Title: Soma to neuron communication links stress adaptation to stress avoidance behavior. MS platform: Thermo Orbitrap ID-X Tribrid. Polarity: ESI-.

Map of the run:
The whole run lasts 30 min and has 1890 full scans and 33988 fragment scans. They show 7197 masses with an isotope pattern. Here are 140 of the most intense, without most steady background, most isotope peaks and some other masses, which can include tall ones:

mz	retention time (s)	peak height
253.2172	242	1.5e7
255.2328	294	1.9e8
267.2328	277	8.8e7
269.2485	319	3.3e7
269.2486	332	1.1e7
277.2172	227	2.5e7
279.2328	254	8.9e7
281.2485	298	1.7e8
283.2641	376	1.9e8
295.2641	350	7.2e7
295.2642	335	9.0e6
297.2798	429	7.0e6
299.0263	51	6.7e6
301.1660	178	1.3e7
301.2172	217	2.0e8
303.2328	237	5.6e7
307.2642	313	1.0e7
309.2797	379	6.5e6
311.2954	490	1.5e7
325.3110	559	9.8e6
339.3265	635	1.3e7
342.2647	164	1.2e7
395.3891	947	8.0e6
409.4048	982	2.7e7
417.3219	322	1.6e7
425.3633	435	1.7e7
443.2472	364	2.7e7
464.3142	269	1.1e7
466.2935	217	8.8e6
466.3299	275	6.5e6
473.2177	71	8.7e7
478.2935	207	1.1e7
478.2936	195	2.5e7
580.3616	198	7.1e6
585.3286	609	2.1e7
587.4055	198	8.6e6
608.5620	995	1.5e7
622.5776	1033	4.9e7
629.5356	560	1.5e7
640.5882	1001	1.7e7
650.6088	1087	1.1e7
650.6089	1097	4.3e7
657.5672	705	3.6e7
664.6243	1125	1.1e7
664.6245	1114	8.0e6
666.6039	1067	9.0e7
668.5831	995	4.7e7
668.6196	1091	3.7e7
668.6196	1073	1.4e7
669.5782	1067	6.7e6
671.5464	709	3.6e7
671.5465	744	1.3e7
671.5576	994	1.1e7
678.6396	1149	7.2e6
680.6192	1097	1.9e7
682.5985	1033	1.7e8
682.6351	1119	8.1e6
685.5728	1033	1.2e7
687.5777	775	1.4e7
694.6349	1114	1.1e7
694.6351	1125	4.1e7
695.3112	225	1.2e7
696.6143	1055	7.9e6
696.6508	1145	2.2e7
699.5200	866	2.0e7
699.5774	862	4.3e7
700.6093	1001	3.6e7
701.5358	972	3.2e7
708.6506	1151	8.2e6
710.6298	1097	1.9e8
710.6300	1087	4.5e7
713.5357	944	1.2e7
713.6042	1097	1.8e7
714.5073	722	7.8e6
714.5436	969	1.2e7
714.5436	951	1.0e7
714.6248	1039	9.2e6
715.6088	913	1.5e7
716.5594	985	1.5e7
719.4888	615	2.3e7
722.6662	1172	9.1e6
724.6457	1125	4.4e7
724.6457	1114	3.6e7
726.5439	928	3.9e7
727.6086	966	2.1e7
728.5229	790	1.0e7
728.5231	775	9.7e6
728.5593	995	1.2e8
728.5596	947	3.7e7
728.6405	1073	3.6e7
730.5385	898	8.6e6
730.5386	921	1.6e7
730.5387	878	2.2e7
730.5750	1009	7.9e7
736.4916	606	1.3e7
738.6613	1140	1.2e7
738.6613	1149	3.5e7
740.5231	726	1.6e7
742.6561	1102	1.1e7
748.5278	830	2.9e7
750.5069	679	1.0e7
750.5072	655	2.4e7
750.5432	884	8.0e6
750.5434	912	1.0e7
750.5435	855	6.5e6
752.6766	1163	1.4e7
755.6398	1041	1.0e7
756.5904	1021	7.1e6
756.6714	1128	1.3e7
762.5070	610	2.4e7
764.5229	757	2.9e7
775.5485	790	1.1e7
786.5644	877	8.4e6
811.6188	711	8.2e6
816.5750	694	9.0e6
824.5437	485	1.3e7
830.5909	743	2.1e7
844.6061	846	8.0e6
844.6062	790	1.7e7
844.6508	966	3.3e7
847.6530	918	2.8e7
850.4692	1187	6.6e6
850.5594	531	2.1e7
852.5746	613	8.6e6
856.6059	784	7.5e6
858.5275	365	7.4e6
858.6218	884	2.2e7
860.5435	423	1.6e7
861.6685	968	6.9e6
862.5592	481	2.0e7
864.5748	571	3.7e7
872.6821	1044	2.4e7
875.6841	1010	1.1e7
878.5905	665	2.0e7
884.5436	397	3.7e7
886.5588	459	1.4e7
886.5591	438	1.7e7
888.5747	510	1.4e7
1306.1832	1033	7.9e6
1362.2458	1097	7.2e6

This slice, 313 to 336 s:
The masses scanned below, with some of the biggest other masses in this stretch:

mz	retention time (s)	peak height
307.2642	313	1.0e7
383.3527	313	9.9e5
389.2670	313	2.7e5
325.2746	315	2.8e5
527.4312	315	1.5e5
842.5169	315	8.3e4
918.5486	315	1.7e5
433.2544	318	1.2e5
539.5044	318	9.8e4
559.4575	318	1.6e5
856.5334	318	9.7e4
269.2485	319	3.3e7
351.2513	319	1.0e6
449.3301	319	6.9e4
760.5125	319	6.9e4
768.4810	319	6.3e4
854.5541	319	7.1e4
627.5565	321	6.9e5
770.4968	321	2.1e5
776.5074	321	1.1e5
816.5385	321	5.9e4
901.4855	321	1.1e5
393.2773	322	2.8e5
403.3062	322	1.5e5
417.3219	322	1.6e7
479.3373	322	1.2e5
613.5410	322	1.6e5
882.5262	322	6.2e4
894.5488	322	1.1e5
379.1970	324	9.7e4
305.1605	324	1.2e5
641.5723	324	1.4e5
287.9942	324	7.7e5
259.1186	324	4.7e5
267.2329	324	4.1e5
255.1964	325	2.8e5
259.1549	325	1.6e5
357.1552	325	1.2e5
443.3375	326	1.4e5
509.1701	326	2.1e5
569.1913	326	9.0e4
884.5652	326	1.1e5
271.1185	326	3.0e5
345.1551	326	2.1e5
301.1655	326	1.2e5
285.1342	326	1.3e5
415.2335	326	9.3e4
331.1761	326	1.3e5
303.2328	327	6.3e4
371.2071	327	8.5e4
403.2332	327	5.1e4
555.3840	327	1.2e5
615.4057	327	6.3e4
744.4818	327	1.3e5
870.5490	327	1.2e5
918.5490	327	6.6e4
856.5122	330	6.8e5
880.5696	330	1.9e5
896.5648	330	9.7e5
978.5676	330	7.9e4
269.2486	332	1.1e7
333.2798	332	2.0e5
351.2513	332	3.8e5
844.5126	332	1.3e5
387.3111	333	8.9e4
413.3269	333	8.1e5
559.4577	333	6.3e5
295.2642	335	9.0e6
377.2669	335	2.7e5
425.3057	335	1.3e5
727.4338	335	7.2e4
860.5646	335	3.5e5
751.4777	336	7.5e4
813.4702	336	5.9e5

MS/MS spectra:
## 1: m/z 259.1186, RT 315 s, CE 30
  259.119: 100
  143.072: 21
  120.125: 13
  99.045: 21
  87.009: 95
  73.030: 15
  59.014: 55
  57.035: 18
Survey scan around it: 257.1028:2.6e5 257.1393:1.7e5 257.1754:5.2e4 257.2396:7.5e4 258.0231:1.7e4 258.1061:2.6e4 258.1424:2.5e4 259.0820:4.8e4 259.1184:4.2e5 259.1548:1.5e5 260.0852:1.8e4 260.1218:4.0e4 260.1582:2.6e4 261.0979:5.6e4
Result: The ion is C12H19O6-.
Fragment ions: 57.035 C3H5O-; 59.014 C2H3O2-; 73.030 C3H5O2-; 87.009 C3H3O3-; 99.045 C5H7O2-; 143.072 C7H11O3-; 259.119 C12H19O6- (precursor)

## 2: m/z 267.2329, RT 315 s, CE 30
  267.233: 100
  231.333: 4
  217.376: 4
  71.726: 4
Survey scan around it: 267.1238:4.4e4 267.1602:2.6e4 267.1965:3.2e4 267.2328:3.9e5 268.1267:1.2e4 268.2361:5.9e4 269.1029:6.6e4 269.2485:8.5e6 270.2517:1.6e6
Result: The ion is C17H31O2-. This scan alone may not settle the call.

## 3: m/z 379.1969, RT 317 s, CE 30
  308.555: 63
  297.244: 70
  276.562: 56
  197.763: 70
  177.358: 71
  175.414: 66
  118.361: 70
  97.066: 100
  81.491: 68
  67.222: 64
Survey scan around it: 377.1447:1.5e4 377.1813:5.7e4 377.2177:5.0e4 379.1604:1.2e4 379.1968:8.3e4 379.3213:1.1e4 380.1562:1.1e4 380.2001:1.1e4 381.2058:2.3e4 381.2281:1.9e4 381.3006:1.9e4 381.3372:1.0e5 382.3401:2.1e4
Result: Best ion formula, uncertain: C17H31O9-. Much of the strong signal is not assigned to this ion.

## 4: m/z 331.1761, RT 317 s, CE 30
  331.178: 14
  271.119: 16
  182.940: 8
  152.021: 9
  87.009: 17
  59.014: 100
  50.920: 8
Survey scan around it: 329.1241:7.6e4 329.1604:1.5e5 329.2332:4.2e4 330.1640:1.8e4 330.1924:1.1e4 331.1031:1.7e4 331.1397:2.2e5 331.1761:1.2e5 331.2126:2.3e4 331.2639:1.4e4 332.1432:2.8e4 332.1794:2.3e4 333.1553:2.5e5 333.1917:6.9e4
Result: The ion is C16H27O7-.
Fragment ions: 59.014 C2H3O2-; 87.009 C3H3O3-; 271.119 C13H19O6-; 331.178 C16H27O7- (precursor)

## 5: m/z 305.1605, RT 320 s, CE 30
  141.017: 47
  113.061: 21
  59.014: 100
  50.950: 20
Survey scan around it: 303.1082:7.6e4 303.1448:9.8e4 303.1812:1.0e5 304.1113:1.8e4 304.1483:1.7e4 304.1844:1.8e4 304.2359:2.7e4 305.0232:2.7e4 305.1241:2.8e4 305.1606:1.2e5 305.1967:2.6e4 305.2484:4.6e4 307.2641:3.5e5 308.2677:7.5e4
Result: The ion is C14H25O7-. Another ion of the same compound would help confirm this.
Fragment ions: 59.014 C2H3O2-; 113.061 C6H9O2-

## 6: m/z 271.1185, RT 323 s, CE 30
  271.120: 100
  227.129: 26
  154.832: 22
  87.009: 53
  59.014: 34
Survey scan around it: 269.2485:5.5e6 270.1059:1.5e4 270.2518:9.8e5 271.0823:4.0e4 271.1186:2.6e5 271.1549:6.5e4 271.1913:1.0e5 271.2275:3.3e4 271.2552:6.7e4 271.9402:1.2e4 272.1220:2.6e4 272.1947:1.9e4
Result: The ion is C13H19O6-.
Fragment ions: 59.014 C2H3O2-; 87.009 C3H3O3-; 227.129 C12H19O4-; 271.120 C13H19O6- (precursor)

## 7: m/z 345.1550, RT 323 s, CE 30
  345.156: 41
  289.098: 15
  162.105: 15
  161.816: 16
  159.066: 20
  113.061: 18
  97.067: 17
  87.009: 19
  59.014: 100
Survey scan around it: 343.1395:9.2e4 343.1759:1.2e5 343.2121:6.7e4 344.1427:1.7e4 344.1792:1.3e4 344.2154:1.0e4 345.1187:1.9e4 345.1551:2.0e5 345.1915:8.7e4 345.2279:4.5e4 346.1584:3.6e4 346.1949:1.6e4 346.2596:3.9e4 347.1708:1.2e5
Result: The ion is C16H25O8-.
Fragment ions: 59.014 C2H3O2-; 87.009 C3H3O3-; 97.067 C6H9O-; 113.061 C6H9O2-; 159.066 C7H11O4-; 162.105 C11H14O-•; 345.156 C16H25O8- (precursor)

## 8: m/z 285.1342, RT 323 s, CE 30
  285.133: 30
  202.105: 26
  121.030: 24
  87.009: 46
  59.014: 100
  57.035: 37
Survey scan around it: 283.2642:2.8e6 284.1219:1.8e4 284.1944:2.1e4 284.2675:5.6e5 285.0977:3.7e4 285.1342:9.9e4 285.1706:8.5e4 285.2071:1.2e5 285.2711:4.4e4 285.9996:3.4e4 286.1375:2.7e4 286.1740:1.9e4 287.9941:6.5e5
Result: The ion is C14H21O6-.
Fragment ions: 57.035 C3H5O-; 59.014 C2H3O2-; 87.009 C3H3O3-; 121.030 C7H5O2-; 285.133 C14H21O6- (precursor)

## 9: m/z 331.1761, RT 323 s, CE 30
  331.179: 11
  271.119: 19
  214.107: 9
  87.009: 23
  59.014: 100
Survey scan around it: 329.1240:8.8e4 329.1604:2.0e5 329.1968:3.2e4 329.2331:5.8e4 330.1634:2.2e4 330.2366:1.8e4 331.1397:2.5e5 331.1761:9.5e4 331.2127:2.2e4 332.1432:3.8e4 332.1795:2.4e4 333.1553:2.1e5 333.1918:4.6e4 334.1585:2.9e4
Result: The ion is C16H27O7-.
Fragment ions: 59.014 C2H3O2-; 87.009 C3H3O3-; 271.119 C13H19O6-; 331.179 C16H27O7- (precursor)

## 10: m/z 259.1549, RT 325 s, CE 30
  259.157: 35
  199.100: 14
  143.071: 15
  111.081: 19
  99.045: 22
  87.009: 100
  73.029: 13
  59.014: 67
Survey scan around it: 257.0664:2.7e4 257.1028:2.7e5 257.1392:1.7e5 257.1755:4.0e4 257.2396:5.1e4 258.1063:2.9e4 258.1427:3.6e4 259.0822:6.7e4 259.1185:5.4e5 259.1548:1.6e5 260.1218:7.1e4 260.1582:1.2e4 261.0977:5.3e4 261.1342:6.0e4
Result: The ion is C13H23O5-.
Fragment ions: 59.014 C2H3O2-; 73.029 C3H5O2-; 87.009 C3H3O3-; 99.045 C5H7O2-; 111.081 C7H11O-; 143.071 C7H11O3-; 259.157 C13H23O5- (precursor)

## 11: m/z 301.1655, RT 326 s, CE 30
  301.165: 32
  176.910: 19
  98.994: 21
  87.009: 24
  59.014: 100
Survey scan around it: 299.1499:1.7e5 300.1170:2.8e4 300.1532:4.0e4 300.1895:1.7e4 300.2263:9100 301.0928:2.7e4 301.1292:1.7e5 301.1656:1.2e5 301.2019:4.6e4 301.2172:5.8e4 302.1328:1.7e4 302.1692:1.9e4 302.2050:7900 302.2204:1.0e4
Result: The ion is C15H25O6-.
Fragment ions: 59.014 C2H3O2-; 87.009 C3H3O3-; 301.165 C15H25O6- (precursor)

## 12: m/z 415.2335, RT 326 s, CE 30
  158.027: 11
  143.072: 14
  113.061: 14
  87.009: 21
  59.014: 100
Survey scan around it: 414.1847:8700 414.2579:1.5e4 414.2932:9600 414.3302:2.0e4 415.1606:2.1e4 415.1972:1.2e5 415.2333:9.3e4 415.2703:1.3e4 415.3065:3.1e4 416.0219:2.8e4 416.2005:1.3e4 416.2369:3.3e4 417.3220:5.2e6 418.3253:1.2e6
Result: The ion is C21H35O8-.
Fragment ions: 59.014 C2H3O2-; 87.009 C3H3O3-; 113.061 C6H9O2-; 143.072 C7H11O3-

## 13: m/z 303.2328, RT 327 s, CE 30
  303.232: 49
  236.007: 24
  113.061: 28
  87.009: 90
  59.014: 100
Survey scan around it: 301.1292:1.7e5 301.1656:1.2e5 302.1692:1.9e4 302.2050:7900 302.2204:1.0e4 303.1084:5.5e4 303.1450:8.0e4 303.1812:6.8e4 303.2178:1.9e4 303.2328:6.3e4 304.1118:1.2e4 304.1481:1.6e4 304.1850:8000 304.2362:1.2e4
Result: Best ion formula, uncertain: C20H31O2-. This scan alone may not settle the call. The spectrum may be mixed.
Fragment ions: 59.014 C2H3O2-; 113.061 C6H9O2-; 303.232 C20H31O2- (precursor)

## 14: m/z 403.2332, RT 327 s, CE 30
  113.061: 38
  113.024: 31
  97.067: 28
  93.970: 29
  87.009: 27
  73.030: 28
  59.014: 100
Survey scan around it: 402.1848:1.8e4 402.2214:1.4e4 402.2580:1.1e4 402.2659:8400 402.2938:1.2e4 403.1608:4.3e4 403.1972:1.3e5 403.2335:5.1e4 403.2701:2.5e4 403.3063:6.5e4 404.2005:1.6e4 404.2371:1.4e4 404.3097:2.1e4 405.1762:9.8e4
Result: The ion is C20H35O8-.
Fragment ions: 59.014 C2H3O2-; 73.030 C3H5O2-; 87.009 C3H3O3-; 113.024 C5H5O3-; 113.061 C6H9O2-

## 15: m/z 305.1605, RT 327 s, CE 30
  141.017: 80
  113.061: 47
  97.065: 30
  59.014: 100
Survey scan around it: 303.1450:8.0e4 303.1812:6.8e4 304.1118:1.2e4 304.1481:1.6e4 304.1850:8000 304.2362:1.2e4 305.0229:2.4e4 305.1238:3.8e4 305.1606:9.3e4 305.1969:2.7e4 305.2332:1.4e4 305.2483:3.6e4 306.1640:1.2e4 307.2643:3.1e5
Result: The ion is C14H25O7-. Another ion of the same compound would help confirm this.
Fragment ions: 59.014 C2H3O2-; 97.065 C6H9O-; 113.061 C6H9O2-

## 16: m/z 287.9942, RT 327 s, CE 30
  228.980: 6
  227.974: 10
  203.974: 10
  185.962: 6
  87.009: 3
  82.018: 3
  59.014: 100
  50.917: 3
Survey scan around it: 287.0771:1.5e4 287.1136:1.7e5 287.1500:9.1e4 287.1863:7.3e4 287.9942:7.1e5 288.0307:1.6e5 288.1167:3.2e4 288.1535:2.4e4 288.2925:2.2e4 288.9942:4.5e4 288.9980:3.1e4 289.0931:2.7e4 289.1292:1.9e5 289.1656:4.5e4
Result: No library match. Tentative formulas, best first: C8H8N3O5P2-, score 0.67; C6H11NO8PS-, score 0.14. The first would be C8H9N3O5P2 as [M-H]-. If C8H8N3O5P2-: peaks explained: 227.974 C6H4N3O3P2-, 203.974 C4H4N3O3P2-, 59.014 C2H3O2-.

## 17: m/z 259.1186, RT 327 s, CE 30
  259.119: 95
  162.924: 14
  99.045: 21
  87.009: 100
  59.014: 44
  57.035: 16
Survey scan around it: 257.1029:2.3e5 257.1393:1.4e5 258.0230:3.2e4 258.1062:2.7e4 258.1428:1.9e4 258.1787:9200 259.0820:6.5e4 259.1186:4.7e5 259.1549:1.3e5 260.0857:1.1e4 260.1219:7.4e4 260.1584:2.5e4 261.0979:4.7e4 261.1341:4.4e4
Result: The ion is C12H19O6-.
Fragment ions: 57.035 C3H5O-; 59.014 C2H3O2-; 87.009 C3H3O3-; 99.045 C5H7O2-; 259.119 C12H19O6- (precursor)

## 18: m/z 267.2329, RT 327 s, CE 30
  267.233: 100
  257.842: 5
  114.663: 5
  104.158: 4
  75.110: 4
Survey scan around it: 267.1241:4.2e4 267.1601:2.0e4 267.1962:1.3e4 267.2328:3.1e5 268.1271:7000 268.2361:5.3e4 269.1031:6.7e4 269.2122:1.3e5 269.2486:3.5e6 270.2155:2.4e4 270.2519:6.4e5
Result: The ion is C17H31O2-. This scan alone may not settle the call.

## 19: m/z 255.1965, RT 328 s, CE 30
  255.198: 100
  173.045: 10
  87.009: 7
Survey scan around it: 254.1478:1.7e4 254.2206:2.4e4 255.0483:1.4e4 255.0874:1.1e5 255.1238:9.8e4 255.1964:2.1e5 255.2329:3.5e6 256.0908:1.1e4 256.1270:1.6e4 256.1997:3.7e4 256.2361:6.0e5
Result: Best ion formula, uncertain: C15H27O3-. The spectrum may be mixed.

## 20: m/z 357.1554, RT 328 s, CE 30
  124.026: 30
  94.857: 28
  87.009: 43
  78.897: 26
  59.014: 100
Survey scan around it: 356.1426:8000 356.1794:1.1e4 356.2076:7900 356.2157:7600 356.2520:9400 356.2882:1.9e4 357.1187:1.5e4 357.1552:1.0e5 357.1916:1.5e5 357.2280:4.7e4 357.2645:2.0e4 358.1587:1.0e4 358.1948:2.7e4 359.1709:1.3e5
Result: The ion is C17H25O8-. This scan alone may not settle the call. The spectrum may be mixed.
Fragment ions: 59.014 C2H3O2-; 87.009 C3H3O3-

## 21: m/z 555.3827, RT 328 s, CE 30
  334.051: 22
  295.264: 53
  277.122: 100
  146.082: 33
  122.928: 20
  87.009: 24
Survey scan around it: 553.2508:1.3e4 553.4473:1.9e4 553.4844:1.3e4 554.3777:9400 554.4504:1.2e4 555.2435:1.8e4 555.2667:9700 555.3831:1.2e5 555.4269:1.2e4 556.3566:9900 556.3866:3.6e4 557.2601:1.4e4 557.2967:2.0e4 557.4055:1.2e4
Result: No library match. Tentative formulas, best first: C30H55N2O5S-, score 0.13.

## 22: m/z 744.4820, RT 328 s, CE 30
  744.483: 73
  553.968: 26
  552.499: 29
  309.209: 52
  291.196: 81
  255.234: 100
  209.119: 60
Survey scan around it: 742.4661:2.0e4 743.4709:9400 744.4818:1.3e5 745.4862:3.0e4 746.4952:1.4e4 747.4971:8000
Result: Likely formula C39H72NO10P ([M-H]-, ion C39H71NO10P-). This scan alone may not settle the call.
Fragment ions: 209.119 C12H17O3-; 255.234 C16H31O2-; 291.196 C18H27O3-; 552.499 C34H66NO4-; 744.483 C39H71NO10P- (precursor)

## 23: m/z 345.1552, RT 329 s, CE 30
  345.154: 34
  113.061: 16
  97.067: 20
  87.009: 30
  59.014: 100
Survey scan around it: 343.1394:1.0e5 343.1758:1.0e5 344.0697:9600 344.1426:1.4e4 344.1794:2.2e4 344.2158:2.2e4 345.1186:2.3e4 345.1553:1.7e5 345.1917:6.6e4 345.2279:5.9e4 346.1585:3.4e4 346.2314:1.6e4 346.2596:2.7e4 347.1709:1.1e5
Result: The ion is C16H25O8-.
Fragment ions: 59.014 C2H3O2-; 87.009 C3H3O3-; 97.067 C6H9O-; 113.061 C6H9O2-; 345.154 C16H25O8- (precursor)

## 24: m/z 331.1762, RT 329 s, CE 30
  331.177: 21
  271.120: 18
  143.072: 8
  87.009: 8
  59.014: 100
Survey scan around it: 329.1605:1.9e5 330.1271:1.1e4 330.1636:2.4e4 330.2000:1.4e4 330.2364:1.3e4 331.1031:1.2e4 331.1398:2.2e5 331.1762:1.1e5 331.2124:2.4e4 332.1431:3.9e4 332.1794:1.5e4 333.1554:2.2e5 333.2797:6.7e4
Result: The ion is C16H27O7-.
Fragment ions: 59.014 C2H3O2-; 87.009 C3H3O3-; 143.072 C7H11O3-; 331.177 C16H27O7- (precursor)

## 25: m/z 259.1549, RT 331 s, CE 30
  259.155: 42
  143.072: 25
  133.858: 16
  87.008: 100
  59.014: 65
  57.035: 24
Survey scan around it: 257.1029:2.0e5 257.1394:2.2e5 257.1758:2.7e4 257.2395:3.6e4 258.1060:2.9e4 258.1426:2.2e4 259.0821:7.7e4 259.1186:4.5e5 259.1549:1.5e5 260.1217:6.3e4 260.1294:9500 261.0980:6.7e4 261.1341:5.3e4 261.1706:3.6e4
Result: The ion is C13H23O5-.
Fragment ions: 57.035 C3H5O-; 59.014 C2H3O2-; 87.008 C3H3O3-; 143.072 C7H11O3-; 259.155 C13H23O5- (precursor)

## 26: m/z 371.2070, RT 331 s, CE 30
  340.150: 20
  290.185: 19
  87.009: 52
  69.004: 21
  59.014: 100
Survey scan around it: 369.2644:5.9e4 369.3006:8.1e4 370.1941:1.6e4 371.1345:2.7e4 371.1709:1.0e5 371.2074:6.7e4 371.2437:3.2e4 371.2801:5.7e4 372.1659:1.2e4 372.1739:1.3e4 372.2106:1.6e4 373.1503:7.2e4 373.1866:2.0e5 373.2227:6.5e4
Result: The ion is C19H31O7-.
Fragment ions: 59.014 C2H3O2-; 87.009 C3H3O3-

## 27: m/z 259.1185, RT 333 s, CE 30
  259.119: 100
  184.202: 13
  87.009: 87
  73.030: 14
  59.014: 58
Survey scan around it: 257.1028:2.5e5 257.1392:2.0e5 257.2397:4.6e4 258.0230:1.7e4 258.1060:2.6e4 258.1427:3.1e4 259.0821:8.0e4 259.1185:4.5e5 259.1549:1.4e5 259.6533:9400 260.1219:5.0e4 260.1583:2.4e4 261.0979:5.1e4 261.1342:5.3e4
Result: The ion is C12H19O6-.
Fragment ions: 59.014 C2H3O2-; 73.030 C3H5O2-; 87.009 C3H3O3-; 259.119 C12H19O6- (precursor)

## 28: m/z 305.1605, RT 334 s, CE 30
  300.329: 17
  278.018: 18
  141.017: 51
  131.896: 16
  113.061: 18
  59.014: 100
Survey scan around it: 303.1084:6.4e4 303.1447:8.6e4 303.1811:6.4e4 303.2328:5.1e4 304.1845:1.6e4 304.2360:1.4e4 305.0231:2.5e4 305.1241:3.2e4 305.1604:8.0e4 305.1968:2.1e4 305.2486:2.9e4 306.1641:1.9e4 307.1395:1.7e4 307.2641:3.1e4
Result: The ion is C14H25O7-. Another ion of the same compound would help confirm this.
Fragment ions: 59.014 C2H3O2-; 113.061 C6H9O2-

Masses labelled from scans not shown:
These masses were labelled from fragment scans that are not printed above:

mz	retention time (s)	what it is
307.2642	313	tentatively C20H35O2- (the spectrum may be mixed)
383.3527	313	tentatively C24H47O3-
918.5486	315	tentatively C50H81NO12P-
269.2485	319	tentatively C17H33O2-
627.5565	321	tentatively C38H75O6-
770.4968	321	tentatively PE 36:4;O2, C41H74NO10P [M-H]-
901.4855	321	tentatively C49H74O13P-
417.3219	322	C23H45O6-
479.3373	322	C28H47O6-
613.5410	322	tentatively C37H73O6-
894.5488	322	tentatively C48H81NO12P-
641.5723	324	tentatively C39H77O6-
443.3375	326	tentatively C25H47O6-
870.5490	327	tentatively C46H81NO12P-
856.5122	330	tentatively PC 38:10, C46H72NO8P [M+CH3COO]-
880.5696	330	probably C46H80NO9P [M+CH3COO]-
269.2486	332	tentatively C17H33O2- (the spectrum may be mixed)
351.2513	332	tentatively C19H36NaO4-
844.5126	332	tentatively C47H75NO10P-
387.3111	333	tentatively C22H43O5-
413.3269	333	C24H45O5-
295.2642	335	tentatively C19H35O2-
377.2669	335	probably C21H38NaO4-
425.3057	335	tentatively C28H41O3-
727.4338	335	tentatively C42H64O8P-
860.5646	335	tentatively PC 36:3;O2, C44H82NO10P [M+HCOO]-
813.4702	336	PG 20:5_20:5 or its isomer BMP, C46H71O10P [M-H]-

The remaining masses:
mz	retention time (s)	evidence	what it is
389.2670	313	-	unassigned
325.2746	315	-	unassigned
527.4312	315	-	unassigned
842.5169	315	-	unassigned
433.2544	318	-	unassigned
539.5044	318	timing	probably [2M-H]- of the molecule that gives 269.2485 (tentatively C17H34O2)
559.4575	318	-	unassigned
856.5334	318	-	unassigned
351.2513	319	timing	probably [M-H+CH3COONa]- of the molecule that gives 269.2485 (tentatively C17H34O2)
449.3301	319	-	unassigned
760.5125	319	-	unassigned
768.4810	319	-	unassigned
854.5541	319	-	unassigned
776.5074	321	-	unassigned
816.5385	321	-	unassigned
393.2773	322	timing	probably [M+Cl]- of the molecule that gives 417.3219 (C21H42O4)
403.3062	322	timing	probably [M+HCOO]- of the molecule that gives 417.3219 (C21H42O4)
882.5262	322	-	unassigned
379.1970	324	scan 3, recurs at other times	tentatively C17H31O9- (the spectrum may be mixed) (perhaps background, or a peak's tail)
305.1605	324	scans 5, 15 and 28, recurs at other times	probably C14H25O7- (perhaps background, or a peak's tail)
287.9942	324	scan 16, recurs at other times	unassigned (perhaps background, or a peak's tail)
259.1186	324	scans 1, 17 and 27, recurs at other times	C12H19O6- (perhaps background, or a peak's tail)
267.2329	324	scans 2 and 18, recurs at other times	probably C17H31O2- (perhaps background, or a peak's tail)
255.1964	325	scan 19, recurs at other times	tentatively C15H27O3- (the spectrum may be mixed) (perhaps background, or a peak's tail)
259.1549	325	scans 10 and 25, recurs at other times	C13H23O5- (perhaps background, or a peak's tail)
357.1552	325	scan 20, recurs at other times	probably C17H25O8- (the spectrum may be mixed) (perhaps background, or a peak's tail)
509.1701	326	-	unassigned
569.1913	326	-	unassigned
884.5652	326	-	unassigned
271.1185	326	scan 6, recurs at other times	C13H19O6- (perhaps background, or a peak's tail)
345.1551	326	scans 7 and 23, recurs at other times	C16H25O8- (perhaps background, or a peak's tail)
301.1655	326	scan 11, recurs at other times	C15H25O6- (perhaps background, or a peak's tail)
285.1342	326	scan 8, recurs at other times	C14H21O6- (perhaps background, or a peak's tail)
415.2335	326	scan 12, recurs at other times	C21H35O8- (perhaps background, or a peak's tail)
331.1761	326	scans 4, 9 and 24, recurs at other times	C16H27O7- (perhaps background, or a peak's tail)
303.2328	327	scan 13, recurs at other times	tentatively C20H31O2- (the spectrum may be mixed) (perhaps background, or a peak's tail)
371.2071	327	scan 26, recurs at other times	C19H31O7- (perhaps background, or a peak's tail)
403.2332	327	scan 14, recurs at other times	C20H35O8- (perhaps background, or a peak's tail)
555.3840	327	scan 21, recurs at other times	unassigned (perhaps background, or a peak's tail)
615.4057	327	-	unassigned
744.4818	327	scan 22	probably C39H72NO10P [M-H]-
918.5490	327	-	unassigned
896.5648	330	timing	probably [M-H+CH3COONa]- of the molecule that gives 860.5646 (tentatively PC 36:3;O2)
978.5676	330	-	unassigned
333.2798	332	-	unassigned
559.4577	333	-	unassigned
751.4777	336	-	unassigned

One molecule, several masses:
- At 319 s, 3 masses probably come from one molecule, C17H34O2: 269.2485 [M-H]-, 351.2513 [M-H+CH3COONa]- and 539.5044 [2M-H]-.
- At 322 s, 3 masses probably come from one molecule, C21H42O4: 417.3219 [M+CH3COO]-, 403.3062 [M+HCOO]- and 393.2773 [M+Cl]-.
- At 335 s, 2 masses probably come from one molecule, tentatively PC 36:3;O2 (C44H82NO10P): 860.5646 [M+HCOO]- and 896.5648 [M-H+CH3COONa]-.